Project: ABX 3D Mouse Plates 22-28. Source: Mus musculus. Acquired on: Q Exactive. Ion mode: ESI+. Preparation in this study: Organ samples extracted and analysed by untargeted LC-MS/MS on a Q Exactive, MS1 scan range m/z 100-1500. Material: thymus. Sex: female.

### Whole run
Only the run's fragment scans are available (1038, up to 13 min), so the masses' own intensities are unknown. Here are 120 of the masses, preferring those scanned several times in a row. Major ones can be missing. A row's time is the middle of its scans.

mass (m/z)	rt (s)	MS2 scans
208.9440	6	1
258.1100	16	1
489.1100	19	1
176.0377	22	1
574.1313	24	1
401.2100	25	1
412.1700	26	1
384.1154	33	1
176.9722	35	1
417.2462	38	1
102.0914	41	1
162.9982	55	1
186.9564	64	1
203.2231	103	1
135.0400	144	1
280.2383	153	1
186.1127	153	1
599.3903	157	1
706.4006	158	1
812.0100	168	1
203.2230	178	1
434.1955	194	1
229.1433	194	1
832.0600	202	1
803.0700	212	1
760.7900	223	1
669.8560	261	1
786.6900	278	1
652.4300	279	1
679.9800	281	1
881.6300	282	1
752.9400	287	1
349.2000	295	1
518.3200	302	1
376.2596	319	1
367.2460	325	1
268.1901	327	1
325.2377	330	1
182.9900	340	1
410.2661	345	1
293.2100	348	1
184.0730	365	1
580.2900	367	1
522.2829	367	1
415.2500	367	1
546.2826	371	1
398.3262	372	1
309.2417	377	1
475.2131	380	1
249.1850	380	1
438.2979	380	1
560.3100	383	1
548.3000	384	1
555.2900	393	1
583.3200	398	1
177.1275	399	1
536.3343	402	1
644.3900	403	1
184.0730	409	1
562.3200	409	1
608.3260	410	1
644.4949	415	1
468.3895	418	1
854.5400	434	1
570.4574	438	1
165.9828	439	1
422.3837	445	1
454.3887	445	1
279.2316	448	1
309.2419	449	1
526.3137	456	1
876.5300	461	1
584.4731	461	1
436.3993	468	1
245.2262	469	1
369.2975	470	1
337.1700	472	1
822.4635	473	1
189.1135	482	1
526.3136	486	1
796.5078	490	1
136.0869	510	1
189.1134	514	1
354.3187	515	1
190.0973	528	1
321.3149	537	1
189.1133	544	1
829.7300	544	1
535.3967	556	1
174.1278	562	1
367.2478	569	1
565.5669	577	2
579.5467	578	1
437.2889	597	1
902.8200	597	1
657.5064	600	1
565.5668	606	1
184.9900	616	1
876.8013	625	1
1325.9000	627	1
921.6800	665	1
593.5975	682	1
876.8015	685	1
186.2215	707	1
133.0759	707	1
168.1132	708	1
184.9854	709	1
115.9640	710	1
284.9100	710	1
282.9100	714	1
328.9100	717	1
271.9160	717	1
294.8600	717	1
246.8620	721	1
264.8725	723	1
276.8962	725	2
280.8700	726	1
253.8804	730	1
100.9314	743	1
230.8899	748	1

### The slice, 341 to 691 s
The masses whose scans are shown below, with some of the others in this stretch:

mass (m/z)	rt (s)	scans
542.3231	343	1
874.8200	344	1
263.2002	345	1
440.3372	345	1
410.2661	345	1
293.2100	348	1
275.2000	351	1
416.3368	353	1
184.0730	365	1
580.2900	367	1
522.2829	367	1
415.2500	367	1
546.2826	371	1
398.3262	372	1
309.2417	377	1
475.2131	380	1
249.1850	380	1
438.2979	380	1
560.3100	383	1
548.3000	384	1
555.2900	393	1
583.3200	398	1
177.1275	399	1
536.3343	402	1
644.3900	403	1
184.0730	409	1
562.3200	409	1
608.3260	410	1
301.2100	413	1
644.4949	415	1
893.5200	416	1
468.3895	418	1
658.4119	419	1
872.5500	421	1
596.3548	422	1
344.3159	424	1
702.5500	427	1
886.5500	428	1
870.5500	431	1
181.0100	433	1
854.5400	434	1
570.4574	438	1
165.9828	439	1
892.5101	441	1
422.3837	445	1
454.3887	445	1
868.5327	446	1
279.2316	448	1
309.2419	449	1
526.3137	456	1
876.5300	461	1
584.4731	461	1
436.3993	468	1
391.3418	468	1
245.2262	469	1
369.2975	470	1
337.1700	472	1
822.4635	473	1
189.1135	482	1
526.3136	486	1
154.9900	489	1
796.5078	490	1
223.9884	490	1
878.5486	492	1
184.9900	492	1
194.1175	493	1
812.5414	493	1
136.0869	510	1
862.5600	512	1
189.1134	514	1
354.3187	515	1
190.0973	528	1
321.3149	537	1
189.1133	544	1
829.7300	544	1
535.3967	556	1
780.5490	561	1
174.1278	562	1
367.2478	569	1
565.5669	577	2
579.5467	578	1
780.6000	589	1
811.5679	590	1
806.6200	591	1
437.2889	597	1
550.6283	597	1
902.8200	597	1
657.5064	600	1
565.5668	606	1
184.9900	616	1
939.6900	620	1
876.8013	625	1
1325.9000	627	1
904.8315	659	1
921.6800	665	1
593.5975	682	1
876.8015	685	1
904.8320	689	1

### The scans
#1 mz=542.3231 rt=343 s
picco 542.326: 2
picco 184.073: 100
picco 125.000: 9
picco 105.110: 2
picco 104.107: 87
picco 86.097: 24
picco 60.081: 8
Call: Fragments are those of a lysophosphatidylcholine. Mass fits LPC 20:5, C28H48NO7P, as [M+H]+.
Peaks:
- 542.326 precursor
- 184.073 C5H15NO4P+
- 125.000 C2H6O4P+
- 104.107 C5H14NO+
- 86.097 C5H12N+
- 60.081 C3H10N+

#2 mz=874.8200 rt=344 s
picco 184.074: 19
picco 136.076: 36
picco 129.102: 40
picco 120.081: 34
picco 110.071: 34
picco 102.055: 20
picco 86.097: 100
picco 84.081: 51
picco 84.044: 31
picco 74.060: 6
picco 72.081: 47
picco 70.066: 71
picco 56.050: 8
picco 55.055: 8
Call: Small ions: 136.076 C8H10NO+, 129.102 C6H13N2O+, 120.081 C8H10N+, 110.071 C5H8N3+, 102.055 C4H8NO2+, 86.097 C5H12N+, 84.081 C5H10N+, 84.044 C4H6NO+, 74.060 C3H8NO+, 72.081 C4H10N+, 70.066 C4H8N+, 56.050 C3H6N+, 55.055 C4H7+. No formula scored well. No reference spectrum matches.

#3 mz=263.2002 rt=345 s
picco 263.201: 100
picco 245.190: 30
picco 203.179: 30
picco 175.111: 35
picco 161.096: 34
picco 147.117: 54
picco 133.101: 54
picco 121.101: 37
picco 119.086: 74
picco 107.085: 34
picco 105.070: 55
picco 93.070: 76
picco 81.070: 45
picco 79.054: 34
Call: Ion formula C17H27O2+; adduct and structure open.
Peaks:
- 263.201 precursor
- 245.190 C17H25O+ (loss of H2O)
- 203.179 C15H23+ (loss of C2H4O2)
- 175.111 C12H15O+ (loss of C5H12O)
- 161.096 C11H13O+
- 147.117 C11H15+
- 133.101 C10H13+
- 121.101 C9H13+
- 119.086 C9H11+
- 107.085 C8H11+
- 105.070 C8H9+
- 93.070 C7H9+
- 81.070 C6H9+
- 79.054 C6H7+

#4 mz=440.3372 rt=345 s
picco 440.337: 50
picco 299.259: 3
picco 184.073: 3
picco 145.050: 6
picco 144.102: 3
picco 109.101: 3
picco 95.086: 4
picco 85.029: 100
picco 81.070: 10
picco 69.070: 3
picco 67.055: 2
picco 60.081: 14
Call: Level 3: CAR 18:2;O | C25H45NO5 | [M+H]+.
Peaks:
- 440.337 precursor
- 145.050 C6H9O4+
- 85.029 C4H5O2+
- 81.070 C6H9+
- 60.081 C3H10N+

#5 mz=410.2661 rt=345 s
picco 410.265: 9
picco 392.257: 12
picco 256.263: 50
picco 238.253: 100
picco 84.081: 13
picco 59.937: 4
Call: Lipid LPE O-14:1 (C19H40NO6P, [M+H]+); chains and positions are not fixed.
Peaks:
- 410.265 precursor
- 392.257 C19H39NO5P+ (loss of H2O)
- 256.263 C16H34NO+
- 238.253 C16H32N+
- 84.081 C5H10N+

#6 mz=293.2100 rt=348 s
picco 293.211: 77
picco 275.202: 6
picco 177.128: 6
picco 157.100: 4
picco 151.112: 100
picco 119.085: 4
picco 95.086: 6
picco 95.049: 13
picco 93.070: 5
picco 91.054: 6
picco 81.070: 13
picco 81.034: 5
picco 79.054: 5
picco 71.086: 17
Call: Ion formula C18H29O3+; adduct and structure open.
Peaks:
- 293.211 precursor
- 275.202 C18H27O2+ (loss of H2O)
- 177.128 C12H17O+
- 157.100 C12H13+
- 151.112 C10H15O+
- 119.085 C9H11+
- 95.086 C7H11+
- 95.049 C6H7O+
- 93.070 C7H9+
- 91.054 C7H7+
- 81.070 C6H9+
- 81.034 C5H5O+
- 79.054 C6H7+
- 71.086 C5H11+

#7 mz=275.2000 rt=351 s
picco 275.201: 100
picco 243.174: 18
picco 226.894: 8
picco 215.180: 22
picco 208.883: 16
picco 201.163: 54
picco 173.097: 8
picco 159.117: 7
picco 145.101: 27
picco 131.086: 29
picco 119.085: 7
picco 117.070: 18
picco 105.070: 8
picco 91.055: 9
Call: Ion formula C18H27O2+; adduct and structure open.
Peaks:
- 275.201 precursor
- 243.174 C17H23O+ (loss of CH4O)
- 215.180 C16H23+ (loss of C2H4O2)
- 201.163 C15H21+ (loss of C3H6O2)
- 173.097 C12H13O+
- 159.117 C12H15+
- 145.101 C11H13+
- 131.086 C10H11+
- 119.085 C9H11+
- 117.070 C9H9+
- 105.070 C8H9+
- 91.055 C7H7+

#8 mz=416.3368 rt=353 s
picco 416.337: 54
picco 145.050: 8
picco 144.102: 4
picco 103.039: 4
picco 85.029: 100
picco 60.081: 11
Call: CAR 16:0;O, C23H45NO5, [M+H]+; acylcarnitine by its class-specific fragments.
Peaks:
- 416.337 precursor
- 145.050 C6H9O4+
- 85.029 C4H5O2+
- 60.081 C3H10N+

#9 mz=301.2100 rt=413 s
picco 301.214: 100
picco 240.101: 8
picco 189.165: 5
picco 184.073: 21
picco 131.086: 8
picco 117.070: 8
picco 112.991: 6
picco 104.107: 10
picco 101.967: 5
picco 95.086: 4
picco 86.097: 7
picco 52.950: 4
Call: Small ions: 104.107 C5H14NO+, 95.086 C7H11+, 86.097 C5H12N+. No formula scored well. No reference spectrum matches.

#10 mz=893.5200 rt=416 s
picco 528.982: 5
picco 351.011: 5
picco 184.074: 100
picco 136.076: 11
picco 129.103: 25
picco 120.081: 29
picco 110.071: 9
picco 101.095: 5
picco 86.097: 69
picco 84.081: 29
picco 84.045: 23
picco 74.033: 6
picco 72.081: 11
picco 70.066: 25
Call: Small ions: 136.076 C8H10NO+, 129.103 C6H13N2O+, 120.081 C8H10N+, 110.071 C5H8N3+, 86.097 C5H12N+, 84.081 C5H10N+, 84.045 C4H6NO+, 72.081 C4H10N+, 70.066 C4H8N+. No formula scored well. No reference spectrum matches.

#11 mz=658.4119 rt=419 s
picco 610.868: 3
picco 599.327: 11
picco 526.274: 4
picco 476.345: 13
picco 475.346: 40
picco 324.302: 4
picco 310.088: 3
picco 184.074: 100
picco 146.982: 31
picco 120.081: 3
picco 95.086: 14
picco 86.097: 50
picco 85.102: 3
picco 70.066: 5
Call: Small ions: 95.086 C7H11+, 86.097 C5H12N+, 70.066 C4H8N+. No formula scored well. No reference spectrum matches.

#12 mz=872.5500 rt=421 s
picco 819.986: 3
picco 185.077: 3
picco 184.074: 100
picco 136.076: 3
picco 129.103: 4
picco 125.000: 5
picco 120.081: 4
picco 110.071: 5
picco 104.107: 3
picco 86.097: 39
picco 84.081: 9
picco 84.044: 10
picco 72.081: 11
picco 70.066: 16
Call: Small ions: 86.097 C5H12N+, 84.081 C5H10N+, 84.044 C4H6NO+, 72.081 C4H10N+, 70.066 C4H8N+. No formula scored well. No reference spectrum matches.

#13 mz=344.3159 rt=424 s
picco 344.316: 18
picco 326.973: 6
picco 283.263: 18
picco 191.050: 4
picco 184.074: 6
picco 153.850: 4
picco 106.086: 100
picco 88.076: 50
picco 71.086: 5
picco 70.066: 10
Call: Likely N,N-bis(2-hydroxyethyl)hexadecanamide, CCCCCCCCCCCCCCCC(=O)N(CCO)CCO or a close isomer (C20H41NO3, [M+H]+). Class: Fatty Acyls.
Peaks:
- 344.316 precursor
- 283.263 C18H35O2+ (loss of C2H7NO)
- 106.086 C4H12NO2+
- 88.076 C4H10NO+
- 71.086 C5H11+
- 70.066 C4H8N+

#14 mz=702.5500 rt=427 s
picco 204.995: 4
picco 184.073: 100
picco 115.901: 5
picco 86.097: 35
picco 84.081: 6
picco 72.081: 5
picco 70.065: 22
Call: Small ions: 86.097 C5H12N+, 84.081 C5H10N+, 72.081 C4H10N+, 70.065 C4H8N+. No formula scored well. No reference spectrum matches.

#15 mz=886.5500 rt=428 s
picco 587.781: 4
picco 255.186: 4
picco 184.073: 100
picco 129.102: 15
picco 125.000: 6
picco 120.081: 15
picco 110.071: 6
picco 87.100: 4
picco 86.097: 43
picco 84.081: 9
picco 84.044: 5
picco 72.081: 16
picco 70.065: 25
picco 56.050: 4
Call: Small ions: 120.081 C8H10N+, 110.071 C5H8N3+, 86.097 C5H12N+, 84.081 C5H10N+, 72.081 C4H10N+, 70.065 C4H8N+. No formula scored well. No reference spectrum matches.

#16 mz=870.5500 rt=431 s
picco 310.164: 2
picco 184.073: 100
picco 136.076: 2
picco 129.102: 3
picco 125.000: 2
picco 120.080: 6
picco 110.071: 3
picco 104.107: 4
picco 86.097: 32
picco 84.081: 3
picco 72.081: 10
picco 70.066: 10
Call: Best ion formula, uncertain: C46H81NO12P+.
Peaks:
- 184.073 C5H15NO4P+
- 120.080 C8H10N+
- 86.097 C5H12N+
- 72.081 C4H10N+
- 70.066 C4H8N+
Chance of each structure:
- CCCCCC(O)C=CC1C(=O)CC(O)C1CCCCCCC(=O)OC(COC(=O)CCCCCCCCc1oc(CCC)c(C)c1C)COP(=O)(O)OCC[N+](C)(C)C as [M+H]+ (0.15)
- CCCCCC(O)C=CC1C(=O)CC(O)C1CCCCCCC(=O)OCC(COP(=O)(O)OCC[N+](C)(C)C)OC(=O)CCCCCCCCc1oc(CCC)c(C)c1C as [M+H]+ (0.08)
- CCC=CCC(C=CC1C2CC(OO2)C1CC=CCCCC(=O)OC(COC(=O)CCCCCCCC=CCCCCCCCC)COP(=O)([O-])OCC[N+](C)(C)C)OO as [M+H]+ (0.03)
- none of these (0.74)

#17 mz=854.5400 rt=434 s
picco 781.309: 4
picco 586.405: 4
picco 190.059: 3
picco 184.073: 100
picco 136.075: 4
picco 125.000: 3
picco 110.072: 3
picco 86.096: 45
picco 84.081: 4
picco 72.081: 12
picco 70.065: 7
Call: Small ions: 86.096 C5H12N+, 72.081 C4H10N+, 70.065 C4H8N+. No formula scored well. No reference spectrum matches.

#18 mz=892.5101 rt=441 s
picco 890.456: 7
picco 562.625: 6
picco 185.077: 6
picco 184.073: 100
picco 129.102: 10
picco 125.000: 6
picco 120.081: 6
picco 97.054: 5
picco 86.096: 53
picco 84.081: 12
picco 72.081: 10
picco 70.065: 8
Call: Small ions: 120.081 C8H10N+, 86.096 C5H12N+, 84.081 C5H10N+, 72.081 C4H10N+, 70.065 C4H8N+. No formula scored well. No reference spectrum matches.

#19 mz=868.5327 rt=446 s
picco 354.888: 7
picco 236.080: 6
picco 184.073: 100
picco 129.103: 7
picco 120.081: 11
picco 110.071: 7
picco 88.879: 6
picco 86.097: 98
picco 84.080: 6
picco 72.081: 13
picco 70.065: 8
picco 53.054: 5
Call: Small ions: 129.103 C6H13N2O+, 120.081 C8H10N+, 110.071 C5H8N3+, 86.097 C5H12N+, 84.080 C5H10N+, 72.081 C4H10N+, 70.065 C4H8N+. No formula scored well. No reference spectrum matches.

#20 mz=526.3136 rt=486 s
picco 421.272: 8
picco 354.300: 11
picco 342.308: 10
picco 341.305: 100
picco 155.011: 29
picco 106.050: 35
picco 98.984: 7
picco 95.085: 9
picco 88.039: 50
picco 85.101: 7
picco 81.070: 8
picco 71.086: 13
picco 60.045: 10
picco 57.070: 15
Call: Tentatively the lipid LPS 18:0 (C24H48NO9P, [M+H]+).
Peaks:
- 421.272 C21H42O6P+
- 354.300 C21H40NO3+
- 341.305 C21H41O3+
- 155.011 C3H8O5P+
- 106.050 C3H8NO3+
- 98.984 H4O4P+
- 95.085 C7H11+
- 88.039 C3H6NO2+
- 85.101 C6H13+
- 81.070 C6H9+
- 71.086 C5H11+
- 60.045 C2H6NO+
- 57.070 C4H9+

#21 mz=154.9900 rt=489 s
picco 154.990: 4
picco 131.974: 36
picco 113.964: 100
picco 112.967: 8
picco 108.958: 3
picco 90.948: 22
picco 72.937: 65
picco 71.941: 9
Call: Likely inorganic or metal-containing ion.

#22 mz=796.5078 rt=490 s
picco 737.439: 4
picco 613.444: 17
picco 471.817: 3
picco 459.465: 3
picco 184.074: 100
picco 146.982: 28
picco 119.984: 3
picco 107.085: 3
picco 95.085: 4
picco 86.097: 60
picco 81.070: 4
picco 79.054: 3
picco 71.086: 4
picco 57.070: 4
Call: Best ion formula, uncertain: C43H75NO10P+. A better scan would help confirm this.
Peaks:
- 184.074 C5H15NO4P+
- 95.085 C7H11+
- 86.097 C5H12N+
- 71.086 C5H11+

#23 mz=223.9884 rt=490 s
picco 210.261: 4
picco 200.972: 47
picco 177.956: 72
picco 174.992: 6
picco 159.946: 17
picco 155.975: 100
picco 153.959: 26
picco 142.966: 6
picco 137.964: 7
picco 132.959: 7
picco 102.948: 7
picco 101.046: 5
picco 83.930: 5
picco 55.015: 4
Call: Likely inorganic or metal-containing ion.

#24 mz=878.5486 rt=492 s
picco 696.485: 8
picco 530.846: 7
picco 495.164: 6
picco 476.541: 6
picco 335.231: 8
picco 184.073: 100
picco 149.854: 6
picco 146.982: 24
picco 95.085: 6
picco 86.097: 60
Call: Small ions: 95.085 C7H11+, 86.097 C5H12N+. No formula scored well. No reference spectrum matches.

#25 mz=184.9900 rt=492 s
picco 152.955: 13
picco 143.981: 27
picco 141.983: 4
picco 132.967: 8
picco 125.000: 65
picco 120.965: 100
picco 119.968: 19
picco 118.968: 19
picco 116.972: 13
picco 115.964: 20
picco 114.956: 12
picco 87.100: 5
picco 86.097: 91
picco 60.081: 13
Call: Likely inorganic or metal-containing ion.

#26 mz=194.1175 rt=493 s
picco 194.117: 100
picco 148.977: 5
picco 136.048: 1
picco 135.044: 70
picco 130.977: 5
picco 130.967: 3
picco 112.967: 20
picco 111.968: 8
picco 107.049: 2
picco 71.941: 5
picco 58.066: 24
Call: Tentatively (4-carboxyphenyl)methyl-trimethylazanium, C[N+](C)(C)Cc1ccc(C(=O)O)cc1 (C11H16NO2, [M]+).
Peaks:
- 194.117 precursor
- 135.044 C8H7O2+ (loss of C3H9N)
- 58.066 C3H8N+
Chance of each structure for C11H16NO2 [M]+:
- (4-carboxyphenyl)methyl-trimethylazanium, C[N+](C)(C)Cc1ccc(C(=O)O)cc1 (0.52)
- none of these (0.48)

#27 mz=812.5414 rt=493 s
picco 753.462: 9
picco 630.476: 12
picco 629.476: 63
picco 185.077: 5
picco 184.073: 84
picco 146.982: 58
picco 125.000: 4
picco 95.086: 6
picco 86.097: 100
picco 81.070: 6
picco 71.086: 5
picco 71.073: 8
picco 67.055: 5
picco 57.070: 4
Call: Tentatively the lipid PC 34:2;O2 (C42H80NO10P, [M+Na]+).
Peaks:
- 146.982 C2H5NaO4P+
- 95.086 C7H11+
- 86.097 C5H12N+
- 81.070 C6H9+
- 71.086 C5H11+
- 67.055 C5H7+
- 57.070 C4H9+

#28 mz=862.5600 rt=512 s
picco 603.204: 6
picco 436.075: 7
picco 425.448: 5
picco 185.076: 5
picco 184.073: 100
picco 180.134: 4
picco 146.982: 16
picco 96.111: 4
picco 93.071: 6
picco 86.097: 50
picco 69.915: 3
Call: Small ions: 93.071 C7H9+, 86.097 C5H12N+. No formula scored well. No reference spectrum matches.

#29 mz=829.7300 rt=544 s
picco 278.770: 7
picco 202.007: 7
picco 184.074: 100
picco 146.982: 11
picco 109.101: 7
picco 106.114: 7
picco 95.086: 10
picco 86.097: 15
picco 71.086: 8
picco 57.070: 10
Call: Small ions: 109.101 C8H13+, 95.086 C7H11+, 86.097 C5H12N+, 71.086 C5H11+, 57.070 C4H9+. No formula scored well. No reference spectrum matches.

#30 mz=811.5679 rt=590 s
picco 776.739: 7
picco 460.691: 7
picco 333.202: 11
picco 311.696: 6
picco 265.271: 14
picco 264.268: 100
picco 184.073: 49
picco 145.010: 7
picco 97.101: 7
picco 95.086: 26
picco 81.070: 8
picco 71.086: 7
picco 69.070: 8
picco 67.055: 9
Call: Small ions: 97.101 C7H13+, 95.086 C7H11+, 81.070 C6H9+, 71.086 C5H11+, 69.070 C5H9+, 67.055 C5H7+. No formula scored well. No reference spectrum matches.

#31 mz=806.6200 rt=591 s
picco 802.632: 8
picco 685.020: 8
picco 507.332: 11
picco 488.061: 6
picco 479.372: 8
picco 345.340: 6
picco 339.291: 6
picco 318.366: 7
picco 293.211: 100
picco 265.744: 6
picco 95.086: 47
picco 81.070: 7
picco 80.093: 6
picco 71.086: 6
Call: Small ions: 95.086 C7H11+, 81.070 C6H9+, 71.086 C5H11+. No formula scored well. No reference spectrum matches.

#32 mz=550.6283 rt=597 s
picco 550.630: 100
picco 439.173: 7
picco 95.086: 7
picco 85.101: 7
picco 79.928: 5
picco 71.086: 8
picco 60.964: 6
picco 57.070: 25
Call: Ion formula C38H80N+; adduct and structure open. Class: Organonitrogen compounds.
Peaks:
- 550.630 precursor
- 85.101 C6H13+
- 71.086 C5H11+
- 57.070 C4H9+

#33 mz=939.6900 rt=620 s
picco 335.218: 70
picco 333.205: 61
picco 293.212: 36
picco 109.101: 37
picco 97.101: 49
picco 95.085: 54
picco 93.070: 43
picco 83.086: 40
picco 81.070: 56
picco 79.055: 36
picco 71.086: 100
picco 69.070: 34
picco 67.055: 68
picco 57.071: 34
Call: Small ions: 109.101 C8H13+, 97.101 C7H13+, 95.085 C7H11+, 93.070 C7H9+, 83.086 C6H11+, 81.070 C6H9+, 79.055 C6H7+, 71.086 C5H11+, 69.070 C5H9+, 67.055 C5H7+, 57.071 C4H9+. No formula scored well. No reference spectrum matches.

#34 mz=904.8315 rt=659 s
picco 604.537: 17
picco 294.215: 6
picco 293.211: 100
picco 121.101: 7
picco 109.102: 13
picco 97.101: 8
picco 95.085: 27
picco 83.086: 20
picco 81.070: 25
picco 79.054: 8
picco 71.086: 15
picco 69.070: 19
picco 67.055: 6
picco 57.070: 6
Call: C57H110NO6+; most likely C57H106O6 as [M+NH4]+. No structure assigned. Class: Glycerolipids.
Peaks:
- 293.211 C18H29O3+
- 121.101 C9H13+
- 109.102 C8H13+
- 97.101 C7H13+
- 95.085 C7H11+
- 83.086 C6H11+
- 81.070 C6H9+
- 79.054 C6H7+
- 71.086 C5H11+
- 69.070 C5H9+
- 67.055 C5H7+
- 57.070 C4H9+

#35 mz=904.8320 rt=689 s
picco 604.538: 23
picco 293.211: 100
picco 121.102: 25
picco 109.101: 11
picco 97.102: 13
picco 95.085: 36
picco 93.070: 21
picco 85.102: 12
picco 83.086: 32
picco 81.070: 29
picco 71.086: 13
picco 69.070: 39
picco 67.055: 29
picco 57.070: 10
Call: C57H110NO6+; most likely C57H106O6 as [M+NH4]+. No structure assigned. Class: Glycerolipids.
Peaks:
- 293.211 C18H29O3+
- 121.102 C9H13+
- 109.101 C8H13+
- 97.102 C7H13+
- 95.085 C7H11+
- 93.070 C7H9+
- 85.102 C6H13+
- 83.086 C6H11+
- 81.070 C6H9+
- 71.086 C5H11+
- 69.070 C5H9+
- 67.055 C5H7+
- 57.070 C4H9+

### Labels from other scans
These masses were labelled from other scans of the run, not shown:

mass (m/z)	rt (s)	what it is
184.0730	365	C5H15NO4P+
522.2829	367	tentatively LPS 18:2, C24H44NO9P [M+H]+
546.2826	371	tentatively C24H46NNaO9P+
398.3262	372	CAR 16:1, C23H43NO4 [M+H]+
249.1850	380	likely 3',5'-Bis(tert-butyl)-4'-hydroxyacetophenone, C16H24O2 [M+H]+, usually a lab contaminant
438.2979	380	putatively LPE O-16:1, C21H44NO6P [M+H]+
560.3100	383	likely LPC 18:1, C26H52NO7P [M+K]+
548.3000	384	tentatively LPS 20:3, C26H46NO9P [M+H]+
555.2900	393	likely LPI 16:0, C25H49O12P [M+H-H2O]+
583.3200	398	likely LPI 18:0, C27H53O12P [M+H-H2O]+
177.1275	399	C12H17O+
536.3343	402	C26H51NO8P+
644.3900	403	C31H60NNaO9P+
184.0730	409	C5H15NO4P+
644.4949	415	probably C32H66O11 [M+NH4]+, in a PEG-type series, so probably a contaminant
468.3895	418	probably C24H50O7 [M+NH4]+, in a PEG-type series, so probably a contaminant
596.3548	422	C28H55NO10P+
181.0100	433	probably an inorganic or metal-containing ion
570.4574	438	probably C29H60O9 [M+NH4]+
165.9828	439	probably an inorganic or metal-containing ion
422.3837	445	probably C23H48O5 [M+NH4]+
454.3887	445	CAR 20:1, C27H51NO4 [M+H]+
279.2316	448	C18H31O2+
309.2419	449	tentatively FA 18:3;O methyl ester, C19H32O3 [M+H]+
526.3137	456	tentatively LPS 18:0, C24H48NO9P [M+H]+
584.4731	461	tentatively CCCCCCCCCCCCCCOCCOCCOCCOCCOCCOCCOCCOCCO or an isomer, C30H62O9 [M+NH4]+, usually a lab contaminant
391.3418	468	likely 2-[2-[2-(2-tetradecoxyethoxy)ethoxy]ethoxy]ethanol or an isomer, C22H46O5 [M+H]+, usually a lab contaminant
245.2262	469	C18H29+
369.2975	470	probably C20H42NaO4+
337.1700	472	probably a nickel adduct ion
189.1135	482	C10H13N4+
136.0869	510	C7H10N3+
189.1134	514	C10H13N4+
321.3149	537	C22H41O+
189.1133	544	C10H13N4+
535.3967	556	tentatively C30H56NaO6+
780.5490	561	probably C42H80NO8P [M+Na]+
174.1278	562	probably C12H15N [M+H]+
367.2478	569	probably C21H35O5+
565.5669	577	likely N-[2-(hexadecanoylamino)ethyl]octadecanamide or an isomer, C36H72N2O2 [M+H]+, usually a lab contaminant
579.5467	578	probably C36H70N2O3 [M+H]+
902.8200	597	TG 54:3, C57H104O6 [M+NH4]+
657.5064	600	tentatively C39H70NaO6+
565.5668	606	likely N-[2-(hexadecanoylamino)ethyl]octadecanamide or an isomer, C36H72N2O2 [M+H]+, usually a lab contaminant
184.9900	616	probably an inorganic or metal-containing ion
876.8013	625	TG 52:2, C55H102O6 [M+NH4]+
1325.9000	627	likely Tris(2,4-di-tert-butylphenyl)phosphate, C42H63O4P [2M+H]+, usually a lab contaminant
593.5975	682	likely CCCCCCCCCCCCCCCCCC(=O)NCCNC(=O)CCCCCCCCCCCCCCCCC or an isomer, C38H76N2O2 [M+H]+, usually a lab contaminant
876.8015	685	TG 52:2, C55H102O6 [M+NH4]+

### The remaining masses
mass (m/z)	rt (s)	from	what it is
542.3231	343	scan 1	LPC 20:5, C28H48NO7P [M+H]+
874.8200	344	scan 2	unknown
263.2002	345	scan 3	C17H27O2+
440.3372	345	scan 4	CAR 18:2;O, C25H45NO5 [M+H]+
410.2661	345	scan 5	LPE O-14:1, C19H40NO6P [M+H]+
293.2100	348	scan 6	C18H29O3+
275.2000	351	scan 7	C18H27O2+
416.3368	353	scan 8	CAR 16:0;O, C23H45NO5 [M+H]+
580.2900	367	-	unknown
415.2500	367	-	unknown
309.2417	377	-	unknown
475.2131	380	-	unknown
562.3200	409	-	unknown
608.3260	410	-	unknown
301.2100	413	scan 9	unknown
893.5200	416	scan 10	unknown
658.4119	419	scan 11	unknown
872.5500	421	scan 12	unknown
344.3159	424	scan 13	likely N,N-bis(2-hydroxyethyl)hexadecanamide or an isomer, C20H41NO3 [M+H]+, usually a lab contaminant
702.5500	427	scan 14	unknown
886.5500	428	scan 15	unknown
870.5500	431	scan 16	tentatively C46H81NO12P+
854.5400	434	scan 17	unknown
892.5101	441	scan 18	unknown
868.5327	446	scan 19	unknown
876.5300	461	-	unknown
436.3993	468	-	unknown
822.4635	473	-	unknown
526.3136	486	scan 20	tentatively LPS 18:0, C24H48NO9P [M+H]+
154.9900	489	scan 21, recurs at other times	probably an inorganic or metal-containing ion (perhaps background, or a peak's tail)
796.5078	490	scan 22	tentatively C43H75NO10P+
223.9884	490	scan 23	probably an inorganic or metal-containing ion
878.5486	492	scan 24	unknown
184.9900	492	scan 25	probably an inorganic or metal-containing ion
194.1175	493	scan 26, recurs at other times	tentatively (4-carboxyphenyl)methyl-trimethylazanium, C11H16NO2 [M]+, usually a lab contaminant (perhaps background, or a peak's tail)
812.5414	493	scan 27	tentatively PC 34:2;O2, C42H80NO10P [M+Na]+
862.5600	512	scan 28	unknown
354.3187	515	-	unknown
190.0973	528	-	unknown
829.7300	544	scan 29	unknown
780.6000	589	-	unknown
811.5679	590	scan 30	unknown
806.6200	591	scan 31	unknown
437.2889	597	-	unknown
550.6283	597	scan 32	C38H80N+
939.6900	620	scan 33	unknown
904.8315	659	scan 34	probably C57H106O6 [M+NH4]+
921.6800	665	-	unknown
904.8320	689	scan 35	probably C57H106O6 [M+NH4]+